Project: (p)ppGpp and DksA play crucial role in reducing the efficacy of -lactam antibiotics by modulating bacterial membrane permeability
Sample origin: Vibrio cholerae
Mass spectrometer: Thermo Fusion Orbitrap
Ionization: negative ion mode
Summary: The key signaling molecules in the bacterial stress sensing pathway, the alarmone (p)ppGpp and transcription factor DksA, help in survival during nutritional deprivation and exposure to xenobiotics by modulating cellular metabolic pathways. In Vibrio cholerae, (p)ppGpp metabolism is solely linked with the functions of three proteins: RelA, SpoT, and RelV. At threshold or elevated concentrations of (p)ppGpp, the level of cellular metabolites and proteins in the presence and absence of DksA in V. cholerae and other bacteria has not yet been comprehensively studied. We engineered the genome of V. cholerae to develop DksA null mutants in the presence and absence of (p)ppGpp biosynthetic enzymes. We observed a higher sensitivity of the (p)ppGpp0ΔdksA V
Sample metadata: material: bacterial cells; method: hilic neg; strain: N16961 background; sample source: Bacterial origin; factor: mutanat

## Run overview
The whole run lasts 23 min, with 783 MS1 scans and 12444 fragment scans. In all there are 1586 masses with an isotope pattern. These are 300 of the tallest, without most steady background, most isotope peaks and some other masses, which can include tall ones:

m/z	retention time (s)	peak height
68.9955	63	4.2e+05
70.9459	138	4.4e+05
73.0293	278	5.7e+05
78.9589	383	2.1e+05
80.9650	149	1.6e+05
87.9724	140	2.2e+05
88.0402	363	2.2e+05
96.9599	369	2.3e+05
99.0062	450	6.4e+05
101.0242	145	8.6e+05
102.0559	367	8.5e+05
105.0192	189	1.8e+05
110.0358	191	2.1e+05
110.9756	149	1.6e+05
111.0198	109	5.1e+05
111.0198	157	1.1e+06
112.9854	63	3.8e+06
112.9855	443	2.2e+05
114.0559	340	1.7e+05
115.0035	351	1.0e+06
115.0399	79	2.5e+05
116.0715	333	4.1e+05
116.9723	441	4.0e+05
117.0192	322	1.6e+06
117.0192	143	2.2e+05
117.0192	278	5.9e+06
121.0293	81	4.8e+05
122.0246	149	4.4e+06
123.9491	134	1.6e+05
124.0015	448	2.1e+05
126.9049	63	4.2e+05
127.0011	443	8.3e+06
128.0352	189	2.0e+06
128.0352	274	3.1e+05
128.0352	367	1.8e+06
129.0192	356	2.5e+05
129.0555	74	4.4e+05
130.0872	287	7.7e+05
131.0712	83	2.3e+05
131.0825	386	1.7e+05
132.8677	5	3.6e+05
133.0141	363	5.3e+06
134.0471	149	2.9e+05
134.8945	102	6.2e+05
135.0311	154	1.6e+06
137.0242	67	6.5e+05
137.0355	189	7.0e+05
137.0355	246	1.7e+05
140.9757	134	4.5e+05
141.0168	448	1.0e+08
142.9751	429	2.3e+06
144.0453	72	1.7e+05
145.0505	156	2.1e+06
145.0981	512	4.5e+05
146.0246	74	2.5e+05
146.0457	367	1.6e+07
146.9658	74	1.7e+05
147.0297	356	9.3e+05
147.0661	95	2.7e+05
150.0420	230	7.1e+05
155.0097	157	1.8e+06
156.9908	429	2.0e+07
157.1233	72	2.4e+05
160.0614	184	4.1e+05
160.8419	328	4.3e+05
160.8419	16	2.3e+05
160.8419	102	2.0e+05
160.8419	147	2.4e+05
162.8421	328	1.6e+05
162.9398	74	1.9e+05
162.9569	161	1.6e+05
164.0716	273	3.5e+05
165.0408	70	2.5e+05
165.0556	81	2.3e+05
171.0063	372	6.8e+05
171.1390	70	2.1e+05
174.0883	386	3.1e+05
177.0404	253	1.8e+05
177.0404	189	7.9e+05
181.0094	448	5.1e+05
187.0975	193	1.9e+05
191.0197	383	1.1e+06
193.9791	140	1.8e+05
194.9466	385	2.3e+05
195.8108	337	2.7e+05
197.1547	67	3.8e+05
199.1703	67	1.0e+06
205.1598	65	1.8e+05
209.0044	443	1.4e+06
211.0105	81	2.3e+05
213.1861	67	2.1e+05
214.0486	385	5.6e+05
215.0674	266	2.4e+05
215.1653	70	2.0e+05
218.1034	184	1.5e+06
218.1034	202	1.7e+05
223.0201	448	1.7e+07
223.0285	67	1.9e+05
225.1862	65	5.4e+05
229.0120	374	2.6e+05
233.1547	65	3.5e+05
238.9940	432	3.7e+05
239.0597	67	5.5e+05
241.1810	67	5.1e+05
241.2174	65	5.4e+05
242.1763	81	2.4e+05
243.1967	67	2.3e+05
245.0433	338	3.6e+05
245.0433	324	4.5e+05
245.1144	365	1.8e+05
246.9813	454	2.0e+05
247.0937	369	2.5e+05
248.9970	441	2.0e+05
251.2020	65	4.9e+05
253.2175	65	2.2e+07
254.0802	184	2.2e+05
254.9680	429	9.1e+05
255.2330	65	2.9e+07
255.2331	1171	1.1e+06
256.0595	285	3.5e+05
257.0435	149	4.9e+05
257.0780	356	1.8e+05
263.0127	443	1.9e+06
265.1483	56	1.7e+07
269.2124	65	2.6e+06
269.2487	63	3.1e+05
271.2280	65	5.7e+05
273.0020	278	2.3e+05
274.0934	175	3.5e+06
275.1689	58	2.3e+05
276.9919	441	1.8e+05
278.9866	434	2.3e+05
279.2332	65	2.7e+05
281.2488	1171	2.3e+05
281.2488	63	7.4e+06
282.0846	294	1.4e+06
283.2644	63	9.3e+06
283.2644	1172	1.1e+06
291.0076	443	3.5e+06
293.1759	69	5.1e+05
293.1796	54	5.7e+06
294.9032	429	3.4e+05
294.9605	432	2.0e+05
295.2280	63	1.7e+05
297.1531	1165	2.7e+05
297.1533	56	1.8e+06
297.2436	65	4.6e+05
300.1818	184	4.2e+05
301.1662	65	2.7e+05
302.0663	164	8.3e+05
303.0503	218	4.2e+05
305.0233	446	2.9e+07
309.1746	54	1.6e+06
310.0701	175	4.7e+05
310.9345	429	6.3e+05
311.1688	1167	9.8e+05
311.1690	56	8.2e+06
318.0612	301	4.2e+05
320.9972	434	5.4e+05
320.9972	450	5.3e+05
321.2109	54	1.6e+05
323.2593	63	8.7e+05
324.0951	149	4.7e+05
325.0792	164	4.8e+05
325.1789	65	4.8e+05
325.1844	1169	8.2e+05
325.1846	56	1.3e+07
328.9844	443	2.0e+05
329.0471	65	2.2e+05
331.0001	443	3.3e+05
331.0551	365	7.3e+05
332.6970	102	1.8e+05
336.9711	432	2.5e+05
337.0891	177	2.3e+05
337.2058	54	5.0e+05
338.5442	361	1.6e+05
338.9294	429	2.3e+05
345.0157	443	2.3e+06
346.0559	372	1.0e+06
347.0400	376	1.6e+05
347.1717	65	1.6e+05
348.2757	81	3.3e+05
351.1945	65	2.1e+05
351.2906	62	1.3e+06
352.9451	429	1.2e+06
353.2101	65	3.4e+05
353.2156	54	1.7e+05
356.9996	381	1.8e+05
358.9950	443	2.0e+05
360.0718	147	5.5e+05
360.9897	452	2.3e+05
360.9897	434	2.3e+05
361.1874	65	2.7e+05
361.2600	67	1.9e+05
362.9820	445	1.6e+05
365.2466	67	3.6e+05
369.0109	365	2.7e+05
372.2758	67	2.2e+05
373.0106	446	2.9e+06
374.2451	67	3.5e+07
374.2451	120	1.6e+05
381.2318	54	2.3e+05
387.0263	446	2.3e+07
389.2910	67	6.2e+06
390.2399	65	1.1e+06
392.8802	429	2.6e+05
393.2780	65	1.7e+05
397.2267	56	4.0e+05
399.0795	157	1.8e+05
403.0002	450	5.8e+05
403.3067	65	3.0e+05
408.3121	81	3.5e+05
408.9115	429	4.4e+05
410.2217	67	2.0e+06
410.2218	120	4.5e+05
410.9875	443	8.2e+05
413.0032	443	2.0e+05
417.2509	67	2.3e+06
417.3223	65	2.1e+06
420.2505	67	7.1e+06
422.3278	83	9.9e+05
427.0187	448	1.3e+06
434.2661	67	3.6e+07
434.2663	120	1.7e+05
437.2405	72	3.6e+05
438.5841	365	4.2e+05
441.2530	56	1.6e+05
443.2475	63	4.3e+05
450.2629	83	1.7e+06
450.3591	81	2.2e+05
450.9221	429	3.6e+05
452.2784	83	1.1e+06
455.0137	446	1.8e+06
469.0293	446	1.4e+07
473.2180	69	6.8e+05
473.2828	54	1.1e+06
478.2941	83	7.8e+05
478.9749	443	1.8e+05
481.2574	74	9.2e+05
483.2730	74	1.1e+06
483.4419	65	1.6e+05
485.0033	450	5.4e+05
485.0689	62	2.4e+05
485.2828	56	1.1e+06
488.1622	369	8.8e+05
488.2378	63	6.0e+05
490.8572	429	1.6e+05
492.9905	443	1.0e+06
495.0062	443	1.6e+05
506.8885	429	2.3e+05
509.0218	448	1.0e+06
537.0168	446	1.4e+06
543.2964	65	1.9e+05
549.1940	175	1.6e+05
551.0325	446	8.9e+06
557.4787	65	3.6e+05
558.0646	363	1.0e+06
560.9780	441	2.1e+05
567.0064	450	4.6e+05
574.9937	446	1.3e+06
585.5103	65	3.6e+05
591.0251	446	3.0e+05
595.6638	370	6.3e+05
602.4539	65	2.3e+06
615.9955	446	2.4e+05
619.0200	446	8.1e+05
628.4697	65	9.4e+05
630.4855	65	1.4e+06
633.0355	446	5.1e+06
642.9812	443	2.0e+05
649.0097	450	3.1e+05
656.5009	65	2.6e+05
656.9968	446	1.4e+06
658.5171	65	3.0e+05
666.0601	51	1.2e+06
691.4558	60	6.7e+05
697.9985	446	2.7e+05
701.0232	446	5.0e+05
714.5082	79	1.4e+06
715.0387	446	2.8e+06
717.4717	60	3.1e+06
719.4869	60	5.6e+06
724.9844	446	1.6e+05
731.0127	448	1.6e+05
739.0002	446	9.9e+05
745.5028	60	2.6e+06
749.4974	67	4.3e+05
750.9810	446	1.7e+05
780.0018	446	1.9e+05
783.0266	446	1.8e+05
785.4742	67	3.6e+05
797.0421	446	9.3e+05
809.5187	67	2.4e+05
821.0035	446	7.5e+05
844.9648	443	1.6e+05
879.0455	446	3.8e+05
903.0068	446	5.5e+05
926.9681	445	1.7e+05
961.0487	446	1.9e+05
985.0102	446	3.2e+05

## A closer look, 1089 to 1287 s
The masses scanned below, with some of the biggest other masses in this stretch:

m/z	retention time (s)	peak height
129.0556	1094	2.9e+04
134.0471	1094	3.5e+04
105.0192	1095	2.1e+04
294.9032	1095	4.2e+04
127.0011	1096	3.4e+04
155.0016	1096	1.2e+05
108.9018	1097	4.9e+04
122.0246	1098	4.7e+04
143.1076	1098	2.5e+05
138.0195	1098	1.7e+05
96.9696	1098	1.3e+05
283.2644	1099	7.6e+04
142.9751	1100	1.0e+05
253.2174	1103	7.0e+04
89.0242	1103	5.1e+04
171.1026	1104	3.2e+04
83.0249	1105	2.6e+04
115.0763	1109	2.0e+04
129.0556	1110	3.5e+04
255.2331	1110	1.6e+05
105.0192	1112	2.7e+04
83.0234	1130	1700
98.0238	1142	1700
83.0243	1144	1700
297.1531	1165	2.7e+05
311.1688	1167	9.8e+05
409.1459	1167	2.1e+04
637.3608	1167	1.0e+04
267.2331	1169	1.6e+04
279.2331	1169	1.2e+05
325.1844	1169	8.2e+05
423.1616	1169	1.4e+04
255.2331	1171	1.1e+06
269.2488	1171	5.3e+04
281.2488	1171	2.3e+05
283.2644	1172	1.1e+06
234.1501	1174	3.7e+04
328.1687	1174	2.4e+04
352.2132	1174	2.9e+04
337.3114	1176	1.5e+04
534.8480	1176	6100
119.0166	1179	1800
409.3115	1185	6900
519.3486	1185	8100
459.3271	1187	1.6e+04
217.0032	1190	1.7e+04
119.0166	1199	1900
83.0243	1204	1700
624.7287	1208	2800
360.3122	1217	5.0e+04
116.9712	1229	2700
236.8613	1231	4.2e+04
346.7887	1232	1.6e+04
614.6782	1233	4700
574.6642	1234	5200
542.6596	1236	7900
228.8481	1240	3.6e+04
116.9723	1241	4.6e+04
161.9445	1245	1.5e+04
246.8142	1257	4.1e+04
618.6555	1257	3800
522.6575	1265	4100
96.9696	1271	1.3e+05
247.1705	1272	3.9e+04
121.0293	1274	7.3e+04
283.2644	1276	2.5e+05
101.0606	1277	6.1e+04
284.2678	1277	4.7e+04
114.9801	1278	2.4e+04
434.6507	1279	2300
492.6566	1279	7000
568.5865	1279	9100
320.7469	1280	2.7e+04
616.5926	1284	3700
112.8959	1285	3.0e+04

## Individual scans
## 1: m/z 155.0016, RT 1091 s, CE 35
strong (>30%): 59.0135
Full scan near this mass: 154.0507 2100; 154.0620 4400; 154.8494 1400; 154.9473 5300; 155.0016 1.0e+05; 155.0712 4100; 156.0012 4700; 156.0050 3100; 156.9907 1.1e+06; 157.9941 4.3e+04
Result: Tentative composition C3H7O5S-. The call may need more than this one scan.
Structure candidates for C3H8O5S [M-H]-, most likely first: LLQ, O=S(=O)(O)CC(O)CO 45%; 2,2-dihydroxypropane-1-sulfonic acid, CC(O)(O)CS(=O)(=O)O 3%; not listed 52%
Fragment ions: 59.0135 = C2H3O2- loss of CH4O3S

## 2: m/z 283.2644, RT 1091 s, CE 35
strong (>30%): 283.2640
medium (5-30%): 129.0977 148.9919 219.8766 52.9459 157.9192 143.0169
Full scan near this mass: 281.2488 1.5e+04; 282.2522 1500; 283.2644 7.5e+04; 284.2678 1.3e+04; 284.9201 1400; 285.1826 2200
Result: Tentative composition C18H35O2-.

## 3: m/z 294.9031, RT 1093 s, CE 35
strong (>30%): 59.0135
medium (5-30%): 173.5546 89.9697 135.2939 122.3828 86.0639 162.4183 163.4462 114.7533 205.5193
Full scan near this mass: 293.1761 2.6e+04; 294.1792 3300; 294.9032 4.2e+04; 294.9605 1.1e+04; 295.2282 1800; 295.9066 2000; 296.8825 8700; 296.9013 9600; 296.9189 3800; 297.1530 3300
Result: Likely salt cluster ion: C4H6O8ClK2-. A better scan would help confirm this.

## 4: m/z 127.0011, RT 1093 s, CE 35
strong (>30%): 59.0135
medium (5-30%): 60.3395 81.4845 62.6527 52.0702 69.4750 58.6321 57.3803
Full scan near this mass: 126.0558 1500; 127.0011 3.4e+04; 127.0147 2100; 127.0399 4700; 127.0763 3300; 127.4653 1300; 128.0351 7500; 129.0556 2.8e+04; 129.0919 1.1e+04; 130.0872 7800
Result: Tentative composition C3H4NaO4-. Another ion of the same compound would help confirm this. Much of the strong signal is not assigned to this ion.

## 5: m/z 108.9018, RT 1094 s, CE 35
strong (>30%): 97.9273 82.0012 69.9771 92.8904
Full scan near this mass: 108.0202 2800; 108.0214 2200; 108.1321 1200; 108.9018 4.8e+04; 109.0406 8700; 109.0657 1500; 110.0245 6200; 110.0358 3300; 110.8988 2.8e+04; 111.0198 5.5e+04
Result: Reads as inorganic or metal-containing ion.

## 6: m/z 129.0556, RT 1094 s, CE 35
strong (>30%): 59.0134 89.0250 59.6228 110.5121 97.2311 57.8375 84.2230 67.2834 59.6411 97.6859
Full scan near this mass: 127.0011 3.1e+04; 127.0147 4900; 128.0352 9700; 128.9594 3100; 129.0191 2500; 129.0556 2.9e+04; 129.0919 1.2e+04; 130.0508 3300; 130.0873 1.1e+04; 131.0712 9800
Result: The ion is C6H9O3-. A better scan would help confirm this. Much of the strong signal is not assigned to this ion.

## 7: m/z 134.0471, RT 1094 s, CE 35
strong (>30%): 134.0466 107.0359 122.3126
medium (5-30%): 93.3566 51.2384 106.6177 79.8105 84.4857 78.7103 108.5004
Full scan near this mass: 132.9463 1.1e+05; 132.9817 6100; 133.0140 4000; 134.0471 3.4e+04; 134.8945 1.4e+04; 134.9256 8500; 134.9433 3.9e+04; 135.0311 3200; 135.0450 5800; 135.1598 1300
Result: The ion is C5H4N5-. A better scan would help confirm this. Much of the strong signal is not assigned to this ion.

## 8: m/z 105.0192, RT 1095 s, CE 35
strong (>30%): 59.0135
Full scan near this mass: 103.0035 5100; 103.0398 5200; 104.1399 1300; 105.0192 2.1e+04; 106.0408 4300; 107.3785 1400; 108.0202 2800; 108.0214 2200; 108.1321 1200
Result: The ion is C3H5O4-. A better scan would help confirm this.
Fragment ions: 59.0135 = C2H3O2- loss of CH2O2

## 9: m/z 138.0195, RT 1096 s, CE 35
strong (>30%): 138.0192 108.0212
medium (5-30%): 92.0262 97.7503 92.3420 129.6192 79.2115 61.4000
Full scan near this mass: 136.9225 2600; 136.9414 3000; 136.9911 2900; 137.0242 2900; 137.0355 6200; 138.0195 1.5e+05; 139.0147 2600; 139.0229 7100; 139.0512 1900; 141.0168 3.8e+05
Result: Likely formula C6H5NO3 ([M-H]-, ion C6H4NO3-).

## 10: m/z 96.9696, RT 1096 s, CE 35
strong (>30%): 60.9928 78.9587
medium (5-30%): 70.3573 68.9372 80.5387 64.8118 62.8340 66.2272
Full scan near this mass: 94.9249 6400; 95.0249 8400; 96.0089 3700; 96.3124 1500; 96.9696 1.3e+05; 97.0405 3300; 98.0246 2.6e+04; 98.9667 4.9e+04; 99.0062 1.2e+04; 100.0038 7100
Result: Likely formula CH3ClO3 ([M-H]-, ion CH2ClO3-). A better scan would help confirm this.
Structure candidates, most likely first: chloromethanetriol, OC(O)(O)Cl as [M-H]- 28%; Carbonic acid, O=C(O)O as [M+Cl]- 9%; not listed 63%
Fragment ions: 60.9928 = CHO3- loss of HCl; 78.9587 = CClO2- loss of H2O

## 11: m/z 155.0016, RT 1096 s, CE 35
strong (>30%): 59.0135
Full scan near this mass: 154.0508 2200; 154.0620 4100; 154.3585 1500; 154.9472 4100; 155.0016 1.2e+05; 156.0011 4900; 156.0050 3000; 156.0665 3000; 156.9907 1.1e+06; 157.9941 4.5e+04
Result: Tentative composition C3H7O5S-. The call may need more than this one scan.
Structure candidates for C3H8O5S [M-H]-, most likely first: LLQ, O=S(=O)(O)CC(O)CO 45%; 2,2-dihydroxypropane-1-sulfonic acid, CC(O)(O)CS(=O)(=O)O 3%; not listed 52%
Fragment ions: 59.0135 = C2H3O2- loss of CH4O3S

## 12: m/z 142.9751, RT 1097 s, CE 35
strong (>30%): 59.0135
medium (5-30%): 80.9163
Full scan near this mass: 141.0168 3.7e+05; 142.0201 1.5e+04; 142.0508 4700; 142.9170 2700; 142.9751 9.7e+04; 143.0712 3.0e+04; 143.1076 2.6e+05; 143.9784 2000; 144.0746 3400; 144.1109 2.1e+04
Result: Tentative composition C2H4ClO5-. Another ion of the same compound would help confirm this. The spectrum may be mixed.

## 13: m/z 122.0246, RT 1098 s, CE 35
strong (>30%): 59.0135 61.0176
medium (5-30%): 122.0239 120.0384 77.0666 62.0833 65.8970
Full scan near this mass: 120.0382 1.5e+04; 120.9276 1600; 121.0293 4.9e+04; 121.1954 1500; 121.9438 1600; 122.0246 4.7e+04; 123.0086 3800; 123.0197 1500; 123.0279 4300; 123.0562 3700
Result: The ion is C6H4NO2-. A better scan would help confirm this.

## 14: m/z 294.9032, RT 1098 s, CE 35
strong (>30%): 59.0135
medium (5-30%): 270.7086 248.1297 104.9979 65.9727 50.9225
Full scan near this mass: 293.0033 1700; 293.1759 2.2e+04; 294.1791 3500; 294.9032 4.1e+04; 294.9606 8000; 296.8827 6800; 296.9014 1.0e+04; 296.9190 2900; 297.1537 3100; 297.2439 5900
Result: Likely salt cluster ion: C4H6O8ClK2-. A better scan would help confirm this.

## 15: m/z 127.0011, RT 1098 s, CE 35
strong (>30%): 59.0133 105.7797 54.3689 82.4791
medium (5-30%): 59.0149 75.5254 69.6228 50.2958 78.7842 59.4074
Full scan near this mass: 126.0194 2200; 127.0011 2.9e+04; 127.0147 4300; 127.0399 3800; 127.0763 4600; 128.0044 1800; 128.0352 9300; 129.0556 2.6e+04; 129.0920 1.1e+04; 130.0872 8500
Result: Tentative composition C3H4NaO4-. Another ion of the same compound would help confirm this. Much of the strong signal is not assigned to this ion.

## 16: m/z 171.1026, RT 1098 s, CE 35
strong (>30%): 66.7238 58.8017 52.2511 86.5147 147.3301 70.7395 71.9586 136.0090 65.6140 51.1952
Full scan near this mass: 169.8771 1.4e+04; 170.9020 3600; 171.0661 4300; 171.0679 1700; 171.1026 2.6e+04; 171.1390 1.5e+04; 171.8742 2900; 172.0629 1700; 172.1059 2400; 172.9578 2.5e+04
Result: Tentative composition C9H15O3-. A better scan would help confirm this. Much of the strong signal is not assigned to this ion.

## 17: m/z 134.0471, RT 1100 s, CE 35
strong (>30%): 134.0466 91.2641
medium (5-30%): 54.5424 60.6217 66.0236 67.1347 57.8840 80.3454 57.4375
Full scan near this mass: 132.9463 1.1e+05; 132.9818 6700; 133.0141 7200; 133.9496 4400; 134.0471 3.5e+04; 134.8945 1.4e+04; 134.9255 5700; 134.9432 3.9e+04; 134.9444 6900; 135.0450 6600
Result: Tentative composition C5H4N5-. A better scan would help confirm this. Much of the strong signal is not assigned to this ion.

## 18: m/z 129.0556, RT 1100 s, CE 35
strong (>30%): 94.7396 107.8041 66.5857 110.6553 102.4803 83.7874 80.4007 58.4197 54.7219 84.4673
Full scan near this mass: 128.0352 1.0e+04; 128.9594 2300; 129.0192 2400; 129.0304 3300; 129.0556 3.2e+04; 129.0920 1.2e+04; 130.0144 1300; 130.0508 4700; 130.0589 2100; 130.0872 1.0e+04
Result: Tentative composition C6H9O3-. A better scan would help confirm this. Much of the strong signal is not assigned to this ion.

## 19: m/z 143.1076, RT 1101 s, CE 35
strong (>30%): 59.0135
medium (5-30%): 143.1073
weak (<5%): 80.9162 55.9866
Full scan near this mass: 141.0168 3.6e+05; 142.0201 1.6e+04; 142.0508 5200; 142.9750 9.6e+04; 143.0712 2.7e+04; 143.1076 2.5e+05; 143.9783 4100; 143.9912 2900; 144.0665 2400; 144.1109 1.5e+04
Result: Likely formula C8H16O2 ([M-H]-, ion C8H15O2-).
Structure candidates for C8H16O2 [M-H]-, most likely first: Hexyl acetate, CCCCCCOC(C)=O 15%; octanoate, CCCCCCCC(=O)O 10%; not listed 75%
Fragment ions: 59.0135 = C2H3O2- loss of C6H12; 143.1073 = C8H15O2- (precursor)

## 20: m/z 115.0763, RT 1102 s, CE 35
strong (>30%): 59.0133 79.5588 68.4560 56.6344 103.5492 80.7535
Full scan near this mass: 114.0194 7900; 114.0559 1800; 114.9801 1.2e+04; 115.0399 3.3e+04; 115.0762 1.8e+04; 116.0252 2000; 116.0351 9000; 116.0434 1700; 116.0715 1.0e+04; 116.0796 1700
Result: The ion is C6H11O2-. A better scan would help confirm this. Much of the strong signal is not assigned to this ion. The spectrum may be mixed.

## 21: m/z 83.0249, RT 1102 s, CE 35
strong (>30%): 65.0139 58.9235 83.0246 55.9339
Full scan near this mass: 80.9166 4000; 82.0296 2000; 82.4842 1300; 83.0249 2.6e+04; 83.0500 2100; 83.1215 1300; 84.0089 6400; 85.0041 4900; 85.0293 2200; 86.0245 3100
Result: Tentative composition C3H3N2O-. A better scan would help confirm this.

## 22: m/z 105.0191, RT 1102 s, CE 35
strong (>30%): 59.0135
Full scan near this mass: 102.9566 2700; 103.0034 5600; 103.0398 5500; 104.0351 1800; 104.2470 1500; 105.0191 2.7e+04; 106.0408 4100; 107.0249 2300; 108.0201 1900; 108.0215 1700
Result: The ion is C3H5O4-. A better scan would help confirm this.
Fragment ions: 59.0135 = C2H3O2- loss of CH2O2

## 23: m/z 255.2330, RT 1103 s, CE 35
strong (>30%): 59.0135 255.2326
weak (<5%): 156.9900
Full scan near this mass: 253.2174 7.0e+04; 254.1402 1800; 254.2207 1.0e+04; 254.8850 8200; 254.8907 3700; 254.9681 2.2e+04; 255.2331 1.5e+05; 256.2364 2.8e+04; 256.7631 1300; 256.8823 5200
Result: The ion is C16H31O2-. A better scan would help confirm this.
Structure candidates for C16H32O2 [M-H]-, most likely first: Tetradecyl acetate, CCCCCCCCCCCCCCOC(C)=O 22%; tetradecan-2-yl acetate, CCCCCCCCCCCCC(C)OC(C)=O 4%; not listed 74%
Fragment ions: 59.0135 = C2H3O2-; 255.2326 = C16H31O2- (precursor)

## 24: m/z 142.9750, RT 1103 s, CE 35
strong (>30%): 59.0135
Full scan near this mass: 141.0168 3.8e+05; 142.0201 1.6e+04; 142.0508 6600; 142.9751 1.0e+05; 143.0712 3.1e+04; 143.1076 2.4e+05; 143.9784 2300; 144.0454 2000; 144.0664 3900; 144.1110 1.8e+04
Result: Tentative composition C2H4ClO5-. Another ion of the same compound would help confirm this. The spectrum may be mixed.

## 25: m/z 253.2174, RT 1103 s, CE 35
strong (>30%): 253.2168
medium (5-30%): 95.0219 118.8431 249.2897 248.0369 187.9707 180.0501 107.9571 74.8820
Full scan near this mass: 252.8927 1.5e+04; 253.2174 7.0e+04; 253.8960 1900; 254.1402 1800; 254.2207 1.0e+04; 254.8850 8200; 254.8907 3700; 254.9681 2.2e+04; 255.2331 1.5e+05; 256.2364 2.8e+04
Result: Tentative composition C16H29O2-.

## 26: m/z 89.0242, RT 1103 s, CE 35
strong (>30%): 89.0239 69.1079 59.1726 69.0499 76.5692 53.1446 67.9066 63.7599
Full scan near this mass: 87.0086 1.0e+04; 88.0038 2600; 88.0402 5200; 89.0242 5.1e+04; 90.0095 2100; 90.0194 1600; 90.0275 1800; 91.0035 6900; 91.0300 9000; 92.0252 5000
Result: Tentative composition C3H5O3-. A better scan would help confirm this. Much of the strong signal is not assigned to this ion.

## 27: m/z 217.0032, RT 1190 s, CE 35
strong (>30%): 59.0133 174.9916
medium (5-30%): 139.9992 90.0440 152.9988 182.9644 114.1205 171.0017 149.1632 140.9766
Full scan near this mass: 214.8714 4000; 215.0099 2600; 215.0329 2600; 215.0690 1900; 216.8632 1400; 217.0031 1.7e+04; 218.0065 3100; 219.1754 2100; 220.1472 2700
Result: Mass differences fit C2H2O to 174.9916.

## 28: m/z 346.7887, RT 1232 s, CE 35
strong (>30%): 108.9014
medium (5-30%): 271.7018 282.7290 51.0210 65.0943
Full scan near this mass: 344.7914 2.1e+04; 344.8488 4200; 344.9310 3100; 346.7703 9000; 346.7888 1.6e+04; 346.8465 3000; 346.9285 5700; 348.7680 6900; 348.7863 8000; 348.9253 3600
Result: Reads as inorganic or metal-containing ion. The spectrum may be mixed.

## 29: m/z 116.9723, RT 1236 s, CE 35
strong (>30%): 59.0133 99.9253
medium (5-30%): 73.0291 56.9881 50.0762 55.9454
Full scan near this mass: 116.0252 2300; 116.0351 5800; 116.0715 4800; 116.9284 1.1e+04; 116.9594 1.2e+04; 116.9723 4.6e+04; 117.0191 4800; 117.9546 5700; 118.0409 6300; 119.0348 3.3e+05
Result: No confident match or formula.

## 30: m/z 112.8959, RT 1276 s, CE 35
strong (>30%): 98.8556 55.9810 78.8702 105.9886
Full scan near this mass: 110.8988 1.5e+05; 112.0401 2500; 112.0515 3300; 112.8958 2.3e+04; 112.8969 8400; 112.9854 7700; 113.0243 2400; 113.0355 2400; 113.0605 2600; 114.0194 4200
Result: Reads as inorganic or metal-containing ion. The spectrum may be mixed.

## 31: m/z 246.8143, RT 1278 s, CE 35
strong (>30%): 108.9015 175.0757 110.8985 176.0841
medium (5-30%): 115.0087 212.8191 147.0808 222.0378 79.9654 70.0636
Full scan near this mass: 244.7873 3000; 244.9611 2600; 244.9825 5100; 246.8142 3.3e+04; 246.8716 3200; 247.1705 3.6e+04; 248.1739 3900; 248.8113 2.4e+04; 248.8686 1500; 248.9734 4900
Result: Reads as inorganic or metal-containing ion. A better scan would help confirm this. The spectrum may be mixed.

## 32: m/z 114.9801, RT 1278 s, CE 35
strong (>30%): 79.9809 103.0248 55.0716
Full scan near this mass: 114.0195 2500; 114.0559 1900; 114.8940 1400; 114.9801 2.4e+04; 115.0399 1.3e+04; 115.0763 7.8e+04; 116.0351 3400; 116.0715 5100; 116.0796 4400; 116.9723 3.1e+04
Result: Tentative composition CH4ClO4-. Another ion of the same compound would help confirm this. Much of the strong signal is not assigned to this ion. The spectrum may be mixed.

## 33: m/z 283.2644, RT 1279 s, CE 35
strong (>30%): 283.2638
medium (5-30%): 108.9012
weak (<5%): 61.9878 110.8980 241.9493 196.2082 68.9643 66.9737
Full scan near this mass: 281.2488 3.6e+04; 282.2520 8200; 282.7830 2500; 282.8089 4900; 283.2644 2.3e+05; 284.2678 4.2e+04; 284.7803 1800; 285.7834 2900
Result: Tentative composition C18H35O2-.

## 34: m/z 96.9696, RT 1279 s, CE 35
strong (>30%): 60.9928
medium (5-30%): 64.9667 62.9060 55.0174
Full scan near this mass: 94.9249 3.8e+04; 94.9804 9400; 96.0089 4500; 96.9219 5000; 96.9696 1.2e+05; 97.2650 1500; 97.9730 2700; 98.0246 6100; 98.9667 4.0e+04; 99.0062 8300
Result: Tentative composition CH2ClO3-. A better scan would help confirm this.
Structure candidates, most likely first: Carbonic acid, O=C(O)O as [M+Cl]- 20%; chloromethanetriol, OC(O)(O)Cl as [M-H]- 9%; not listed 71%
Fragment ions: 60.9928 = CHO3- loss of HCl

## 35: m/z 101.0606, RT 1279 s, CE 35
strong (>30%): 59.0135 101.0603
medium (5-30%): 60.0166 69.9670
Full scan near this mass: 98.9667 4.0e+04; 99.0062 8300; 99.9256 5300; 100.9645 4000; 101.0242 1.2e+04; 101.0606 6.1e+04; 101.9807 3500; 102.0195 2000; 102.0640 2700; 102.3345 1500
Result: Tentative composition C5H9O2-.
Fragment ions: 59.0135 = C2H3O2- loss of C3H6; 101.0603 = C5H9O2- (precursor)

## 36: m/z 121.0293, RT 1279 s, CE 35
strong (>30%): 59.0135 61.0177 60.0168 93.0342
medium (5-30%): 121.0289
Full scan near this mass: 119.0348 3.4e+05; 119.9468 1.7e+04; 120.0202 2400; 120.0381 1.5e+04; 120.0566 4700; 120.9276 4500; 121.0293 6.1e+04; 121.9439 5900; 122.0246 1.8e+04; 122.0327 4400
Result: Likely formula C7H6O2 ([M-H]-, ion C7H5O2-).

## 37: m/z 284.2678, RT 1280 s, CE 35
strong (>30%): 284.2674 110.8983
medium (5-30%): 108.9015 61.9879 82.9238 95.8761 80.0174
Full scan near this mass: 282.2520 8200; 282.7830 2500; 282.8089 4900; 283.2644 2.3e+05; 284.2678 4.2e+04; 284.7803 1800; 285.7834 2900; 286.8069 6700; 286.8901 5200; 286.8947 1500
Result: Tentative composition C18H35O2-. The selected precursor is its M+1 isotope peak.

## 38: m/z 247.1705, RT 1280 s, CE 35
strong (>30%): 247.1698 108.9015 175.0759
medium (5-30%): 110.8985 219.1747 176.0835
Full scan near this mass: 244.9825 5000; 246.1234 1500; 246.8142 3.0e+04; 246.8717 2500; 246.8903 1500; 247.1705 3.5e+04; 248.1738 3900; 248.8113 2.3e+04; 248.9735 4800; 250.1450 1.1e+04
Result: Likely formula C16H24O2 ([M-H]-, ion C16H23O2-).

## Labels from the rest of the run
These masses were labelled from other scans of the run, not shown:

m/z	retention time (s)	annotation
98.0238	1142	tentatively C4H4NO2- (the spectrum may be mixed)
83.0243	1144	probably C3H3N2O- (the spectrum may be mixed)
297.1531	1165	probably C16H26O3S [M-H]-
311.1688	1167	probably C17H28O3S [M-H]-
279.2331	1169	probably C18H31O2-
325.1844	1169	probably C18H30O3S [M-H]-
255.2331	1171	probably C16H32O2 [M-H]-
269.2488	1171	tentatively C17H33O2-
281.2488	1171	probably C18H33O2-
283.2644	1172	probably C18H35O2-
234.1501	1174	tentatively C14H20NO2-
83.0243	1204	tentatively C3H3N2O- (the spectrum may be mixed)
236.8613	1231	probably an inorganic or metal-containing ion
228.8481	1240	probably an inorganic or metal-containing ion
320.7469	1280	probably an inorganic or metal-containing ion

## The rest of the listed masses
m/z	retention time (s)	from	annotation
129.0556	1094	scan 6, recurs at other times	probably C6H9O3- (the spectrum may be mixed) (perhaps background, or a peak's tail)
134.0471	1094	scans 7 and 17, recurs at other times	probably C5H4N5- (the spectrum may be mixed) (perhaps background, or a peak's tail)
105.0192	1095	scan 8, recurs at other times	probably C3H5O4- (perhaps background, or a peak's tail)
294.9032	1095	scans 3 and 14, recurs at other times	probably a salt cluster ion (perhaps background, or a peak's tail)
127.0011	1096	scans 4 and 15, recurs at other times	tentatively C3H4NaO4- (the spectrum may be mixed) (perhaps background, or a peak's tail)
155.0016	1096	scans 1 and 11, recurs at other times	tentatively C3H7O5S- (perhaps background, or a peak's tail)
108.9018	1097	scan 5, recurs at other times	probably an inorganic or metal-containing ion (perhaps background, or a peak's tail)
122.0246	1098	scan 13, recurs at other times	probably C6H4NO2- (perhaps background, or a peak's tail)
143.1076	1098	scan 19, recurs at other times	probably C8H16O2 [M-H]- (perhaps background, or a peak's tail)
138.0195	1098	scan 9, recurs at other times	probably C6H5NO3 [M-H]- (perhaps background, or a peak's tail)
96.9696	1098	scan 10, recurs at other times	probably CH3ClO3 [M-H]- (perhaps background, or a peak's tail)
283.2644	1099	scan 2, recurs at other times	tentatively C18H35O2- (perhaps background, or a peak's tail)
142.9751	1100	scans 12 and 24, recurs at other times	tentatively C2H4ClO5- (the spectrum may be mixed) (perhaps background, or a peak's tail)
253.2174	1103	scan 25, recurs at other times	tentatively C16H29O2- (perhaps background, or a peak's tail)
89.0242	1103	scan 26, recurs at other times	tentatively C3H5O3- (the spectrum may be mixed) (perhaps background, or a peak's tail)
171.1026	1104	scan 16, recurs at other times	tentatively C9H15O3- (the spectrum may be mixed) (perhaps background, or a peak's tail)
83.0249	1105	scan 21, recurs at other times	tentatively C3H3N2O- (perhaps background, or a peak's tail)
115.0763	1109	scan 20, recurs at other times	probably C6H11O2- (the spectrum may be mixed) (perhaps background, or a peak's tail)
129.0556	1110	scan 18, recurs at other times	tentatively C6H9O3- (the spectrum may be mixed) (perhaps background, or a peak's tail)
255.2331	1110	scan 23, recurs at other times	probably C16H31O2- (perhaps background, or a peak's tail)
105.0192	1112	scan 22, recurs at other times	probably C3H5O4- (perhaps background, or a peak's tail)
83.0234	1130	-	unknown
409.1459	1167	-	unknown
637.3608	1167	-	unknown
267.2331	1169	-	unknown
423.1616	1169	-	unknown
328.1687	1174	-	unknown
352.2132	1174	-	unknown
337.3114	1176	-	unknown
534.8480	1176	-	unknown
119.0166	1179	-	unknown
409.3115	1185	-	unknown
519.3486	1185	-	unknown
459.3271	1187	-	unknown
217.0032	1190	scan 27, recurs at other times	unknown (perhaps background, or a peak's tail)
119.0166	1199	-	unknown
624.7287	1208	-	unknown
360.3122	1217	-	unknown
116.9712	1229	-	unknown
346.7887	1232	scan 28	probably an inorganic or metal-containing ion
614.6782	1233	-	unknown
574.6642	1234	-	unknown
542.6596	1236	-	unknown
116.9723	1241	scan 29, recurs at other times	unknown (perhaps background, or a peak's tail)
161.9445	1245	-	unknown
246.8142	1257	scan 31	probably an inorganic or metal-containing ion
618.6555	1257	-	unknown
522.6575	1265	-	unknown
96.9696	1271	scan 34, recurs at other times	tentatively CH2ClO3- (perhaps background, or a peak's tail)
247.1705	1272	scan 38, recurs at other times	probably C16H24O2 [M-H]- (perhaps background, or a peak's tail)
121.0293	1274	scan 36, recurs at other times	probably C7H6O2 [M-H]- (perhaps background, or a peak's tail)
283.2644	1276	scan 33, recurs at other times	tentatively C18H35O2- (perhaps background, or a peak's tail)
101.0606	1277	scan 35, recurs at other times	tentatively C5H9O2- (perhaps background, or a peak's tail)
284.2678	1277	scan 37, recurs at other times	perhaps an isotope peak of C18H35O2- (perhaps background, or a peak's tail)
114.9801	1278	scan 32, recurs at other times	tentatively CH4ClO4- (the spectrum may be mixed) (perhaps background, or a peak's tail)
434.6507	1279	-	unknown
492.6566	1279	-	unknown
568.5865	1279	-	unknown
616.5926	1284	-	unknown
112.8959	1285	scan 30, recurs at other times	probably an inorganic or metal-containing ion (perhaps background, or a peak's tail)